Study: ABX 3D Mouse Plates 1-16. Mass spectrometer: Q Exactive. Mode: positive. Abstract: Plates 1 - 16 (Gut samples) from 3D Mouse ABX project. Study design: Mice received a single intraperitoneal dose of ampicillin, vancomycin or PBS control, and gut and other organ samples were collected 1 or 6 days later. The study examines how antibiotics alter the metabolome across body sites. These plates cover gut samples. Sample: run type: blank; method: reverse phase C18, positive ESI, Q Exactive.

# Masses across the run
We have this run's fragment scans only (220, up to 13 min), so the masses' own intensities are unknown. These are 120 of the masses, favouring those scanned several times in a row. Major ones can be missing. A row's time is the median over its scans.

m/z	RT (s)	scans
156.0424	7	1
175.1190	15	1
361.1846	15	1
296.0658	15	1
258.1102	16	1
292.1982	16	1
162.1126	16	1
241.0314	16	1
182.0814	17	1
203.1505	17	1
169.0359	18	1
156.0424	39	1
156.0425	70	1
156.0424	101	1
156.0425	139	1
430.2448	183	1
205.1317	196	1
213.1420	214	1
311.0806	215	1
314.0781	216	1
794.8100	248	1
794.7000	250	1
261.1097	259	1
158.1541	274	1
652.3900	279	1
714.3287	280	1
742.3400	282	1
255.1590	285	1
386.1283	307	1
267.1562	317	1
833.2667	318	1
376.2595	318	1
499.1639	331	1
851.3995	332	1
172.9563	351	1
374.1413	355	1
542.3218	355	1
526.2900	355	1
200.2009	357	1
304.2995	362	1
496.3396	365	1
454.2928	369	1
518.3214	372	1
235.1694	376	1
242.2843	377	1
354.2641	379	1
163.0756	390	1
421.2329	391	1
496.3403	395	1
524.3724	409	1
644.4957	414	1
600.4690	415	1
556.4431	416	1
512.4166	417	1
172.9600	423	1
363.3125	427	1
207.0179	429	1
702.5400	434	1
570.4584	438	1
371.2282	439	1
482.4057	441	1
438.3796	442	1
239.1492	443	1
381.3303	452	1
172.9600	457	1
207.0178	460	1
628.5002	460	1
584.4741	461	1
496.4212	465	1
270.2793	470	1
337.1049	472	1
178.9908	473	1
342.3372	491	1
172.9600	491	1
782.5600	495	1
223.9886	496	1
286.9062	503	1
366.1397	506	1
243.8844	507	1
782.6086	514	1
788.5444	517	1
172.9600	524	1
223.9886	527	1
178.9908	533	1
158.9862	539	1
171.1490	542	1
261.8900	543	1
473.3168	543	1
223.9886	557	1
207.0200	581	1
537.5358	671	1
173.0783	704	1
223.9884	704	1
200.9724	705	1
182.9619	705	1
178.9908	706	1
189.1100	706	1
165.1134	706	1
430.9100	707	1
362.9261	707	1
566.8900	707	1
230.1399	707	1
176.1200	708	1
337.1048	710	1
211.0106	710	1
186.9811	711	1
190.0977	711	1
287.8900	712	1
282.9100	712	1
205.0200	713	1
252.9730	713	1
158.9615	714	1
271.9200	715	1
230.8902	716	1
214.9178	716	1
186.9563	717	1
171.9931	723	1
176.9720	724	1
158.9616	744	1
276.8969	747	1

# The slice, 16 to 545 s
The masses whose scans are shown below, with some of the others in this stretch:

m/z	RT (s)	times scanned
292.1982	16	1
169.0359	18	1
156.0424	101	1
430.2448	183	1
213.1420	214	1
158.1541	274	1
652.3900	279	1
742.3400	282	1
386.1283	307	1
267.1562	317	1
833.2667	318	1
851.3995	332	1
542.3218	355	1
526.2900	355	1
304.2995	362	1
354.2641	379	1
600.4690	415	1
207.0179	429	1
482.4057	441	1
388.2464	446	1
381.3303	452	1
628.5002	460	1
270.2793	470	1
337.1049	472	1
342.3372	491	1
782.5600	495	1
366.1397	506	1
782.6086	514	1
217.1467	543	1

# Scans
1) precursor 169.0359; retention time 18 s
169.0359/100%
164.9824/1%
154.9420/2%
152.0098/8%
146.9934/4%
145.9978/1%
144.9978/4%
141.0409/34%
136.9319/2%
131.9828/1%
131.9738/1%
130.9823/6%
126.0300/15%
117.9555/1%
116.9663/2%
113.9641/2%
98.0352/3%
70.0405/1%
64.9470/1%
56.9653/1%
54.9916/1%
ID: Tentatively Uric acid, O=c1[nH]c(=O)c2[nH]c(O)nc2[nH]1 (C5H4N4O3, [M+H]+). (p = 0.58). Likely class: Imidazopyrimidines. This scan alone may not settle the call.
Ranked candidates for C5H4N4O3 [M+H]+:
Uric acid, O=c1[nH]c(=O)c2[nH]c(O)nc2[nH]1 58%
2,4-dihydro-1H-pyrazolo[4,3-d]pyrimidine-3,5,7-trione, O=c1[nH]c(=O)c2[nH][nH]c(=O)c2[nH]1 11%
none of these 31%
Annotated peaks:
98.0352 C3H4N3O+ (C2HNO2 lost)
126.0300 C4H4N3O2+ (HNCO lost)
141.0409 C4H5N4O2+ (CO lost)
169.0359 C5H5N4O3+ (precursor)

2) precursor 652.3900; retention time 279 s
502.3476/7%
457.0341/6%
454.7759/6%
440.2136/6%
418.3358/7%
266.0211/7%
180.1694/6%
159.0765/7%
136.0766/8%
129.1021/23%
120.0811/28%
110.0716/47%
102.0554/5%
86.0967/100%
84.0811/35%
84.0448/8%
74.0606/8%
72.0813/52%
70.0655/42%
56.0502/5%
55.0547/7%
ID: By mass alone: 159.0765 C6H11N2O3+, 136.0766 C8H10NO+, 120.0811 C8H10N+, 110.0716 C5H8N3+, 86.0967 C5H12N+, 84.0811 C5H10N+, 84.0448 C4H6NO+, 74.0606 C3H8NO+, 72.0813 C4H10N+, 70.0655 C4H8N+, 56.0502 C3H6N+, 55.0547 C4H7+. Often a marker: 120.0811 (phenylalanine immonium), 110.0716 (histidine immonium), 86.0967 (leucine or isoleucine immonium); isomers are possible.

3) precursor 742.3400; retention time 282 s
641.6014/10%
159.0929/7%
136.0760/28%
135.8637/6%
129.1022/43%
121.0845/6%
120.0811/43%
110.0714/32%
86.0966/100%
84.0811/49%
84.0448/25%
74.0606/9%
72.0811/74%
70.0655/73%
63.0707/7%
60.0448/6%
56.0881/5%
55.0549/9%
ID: By mass alone: 136.0760 C8H10NO+, 120.0811 C8H10N+, 110.0714 C5H8N3+, 86.0966 C5H12N+, 84.0811 C5H10N+, 84.0448 C4H6NO+, 74.0606 C3H8NO+, 72.0811 C4H10N+, 70.0655 C4H8N+, 60.0448 C2H6NO+, 55.0549 C4H7+. Often a marker: 136.0760 (tyrosine immonium), 120.0811 (phenylalanine immonium), 110.0714 (histidine immonium); isomers are possible. Formula candidates: C34H52N3O15+ 0.19.

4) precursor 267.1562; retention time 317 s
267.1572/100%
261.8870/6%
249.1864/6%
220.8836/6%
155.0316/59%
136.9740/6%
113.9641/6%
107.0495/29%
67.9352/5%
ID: Ion formula probably C13H24NaO4+. This scan alone may not settle the call. (p = 0.82).
Ranked candidates for C13H24O4 [M+Na]+:
octan-2-yl 2-acetyloxypropanoate, CCCCCCC(C)OC(=O)C(C)OC(C)=O 9%
octyl 2-acetyloxypropanoate, CCCCCCCCOC(=O)C(C)OC(C)=O 4%
none of these 87%
Annotated peaks:
107.0495 C7H7O+
155.0316 C5H8NaO4+ (C8H16 lost)
267.1572 C13H24NaO4+ (precursor)

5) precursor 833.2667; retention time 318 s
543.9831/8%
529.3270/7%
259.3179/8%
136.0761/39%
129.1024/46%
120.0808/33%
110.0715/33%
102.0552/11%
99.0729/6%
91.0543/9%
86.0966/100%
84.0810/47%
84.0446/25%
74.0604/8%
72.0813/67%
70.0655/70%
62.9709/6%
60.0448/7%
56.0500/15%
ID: By mass alone: 136.0761 C8H10NO+, 129.1024 C6H13N2O+, 120.0808 C8H10N+, 110.0715 C5H8N3+, 102.0552 C4H8NO2+, 91.0543 C7H7+, 86.0966 C5H12N+, 84.0810 C5H10N+, 84.0446 C4H6NO+, 74.0604 C3H8NO+, 72.0813 C4H10N+, 70.0655 C4H8N+, 60.0448 C2H6NO+, 56.0500 C3H6N+. Often a marker: 136.0761 (tyrosine immonium), 120.0808 (phenylalanine immonium), 110.0715 (histidine immonium); isomers are possible.

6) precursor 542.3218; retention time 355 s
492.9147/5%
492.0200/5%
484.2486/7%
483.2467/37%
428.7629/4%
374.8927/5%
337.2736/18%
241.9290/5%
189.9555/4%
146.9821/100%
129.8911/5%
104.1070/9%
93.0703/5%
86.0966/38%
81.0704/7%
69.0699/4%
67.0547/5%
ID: Likely the lipid LPC 18:2 (C26H50NO7P, [M+Na]+). (p = 0.80).
Annotated peaks:
67.0547 C5H7+
81.0704 C6H9+
86.0966 C5H12N+
93.0703 C7H9+
104.1070 C5H14NO+
146.9821 C2H5NaO4P+
337.2736 C21H37O3+

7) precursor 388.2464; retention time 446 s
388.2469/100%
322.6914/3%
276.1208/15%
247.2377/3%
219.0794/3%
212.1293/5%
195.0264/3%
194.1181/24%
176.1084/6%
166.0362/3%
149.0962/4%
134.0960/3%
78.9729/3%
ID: Ion formula probably C21H35NNaO4+. This scan alone may not settle the call. (p = 0.69).
Annotated peaks:
134.0960 C9H12N+
149.0962 C10H13O+
176.1084 C11H14NO+
194.1181 C11H16NO2+ (C10H19NaO2 lost)
212.1293 C11H18NO3+ (C10H17NaO lost)
276.1208 C13H19NNaO4+ (C8H16 lost)
388.2469 C21H35NNaO4+ (precursor)

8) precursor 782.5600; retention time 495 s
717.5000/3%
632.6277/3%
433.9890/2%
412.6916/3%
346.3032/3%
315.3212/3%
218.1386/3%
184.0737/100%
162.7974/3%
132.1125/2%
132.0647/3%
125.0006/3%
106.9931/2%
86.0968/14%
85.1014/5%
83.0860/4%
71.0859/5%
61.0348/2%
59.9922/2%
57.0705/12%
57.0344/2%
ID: Ion formula probably C42H80NNaO8P+. The selected precursor is its M+2 isotope peak. (p = 0.68)

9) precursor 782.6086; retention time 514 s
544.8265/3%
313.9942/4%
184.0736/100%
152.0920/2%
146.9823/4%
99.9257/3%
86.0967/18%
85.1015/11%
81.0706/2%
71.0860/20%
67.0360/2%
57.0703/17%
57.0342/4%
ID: By mass alone: 86.0967 C5H12N+, 85.1015 C6H13+, 71.0860 C5H11+, 57.0703 C4H9+.

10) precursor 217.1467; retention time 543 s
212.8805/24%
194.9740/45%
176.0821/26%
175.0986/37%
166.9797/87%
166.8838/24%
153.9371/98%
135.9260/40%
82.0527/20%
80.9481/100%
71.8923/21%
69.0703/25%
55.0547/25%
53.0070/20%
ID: By mass alone: 69.0703 C5H9+, 55.0547 C4H7+.

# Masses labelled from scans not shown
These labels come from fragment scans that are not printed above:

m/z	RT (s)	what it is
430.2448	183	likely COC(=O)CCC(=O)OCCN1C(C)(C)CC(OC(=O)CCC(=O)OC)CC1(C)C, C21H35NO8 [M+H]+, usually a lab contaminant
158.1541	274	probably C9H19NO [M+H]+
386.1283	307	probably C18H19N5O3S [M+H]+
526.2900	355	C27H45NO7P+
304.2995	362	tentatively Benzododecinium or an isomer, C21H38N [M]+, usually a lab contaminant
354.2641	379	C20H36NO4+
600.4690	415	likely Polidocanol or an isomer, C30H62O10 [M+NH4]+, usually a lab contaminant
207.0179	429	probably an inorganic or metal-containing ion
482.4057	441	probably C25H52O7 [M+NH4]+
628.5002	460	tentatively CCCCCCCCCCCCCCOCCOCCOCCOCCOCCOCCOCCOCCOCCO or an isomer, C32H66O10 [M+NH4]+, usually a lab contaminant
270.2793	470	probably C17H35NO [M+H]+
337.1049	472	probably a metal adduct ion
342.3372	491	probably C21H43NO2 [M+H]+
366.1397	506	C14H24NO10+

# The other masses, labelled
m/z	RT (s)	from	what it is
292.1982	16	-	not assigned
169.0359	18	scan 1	tentatively Uric acid, C5H4N4O3 [M+H]+
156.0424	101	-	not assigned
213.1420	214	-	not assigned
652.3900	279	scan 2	not assigned
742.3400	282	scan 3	not assigned
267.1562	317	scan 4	tentatively C13H24NaO4+
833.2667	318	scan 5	not assigned
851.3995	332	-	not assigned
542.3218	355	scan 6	likely LPC 18:2, C26H50NO7P [M+Na]+
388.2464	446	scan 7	tentatively C21H35NNaO4+
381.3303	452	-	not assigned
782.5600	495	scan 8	perhaps an isotope peak of C42H80NNaO8P+
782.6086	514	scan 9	not assigned
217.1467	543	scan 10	not assigned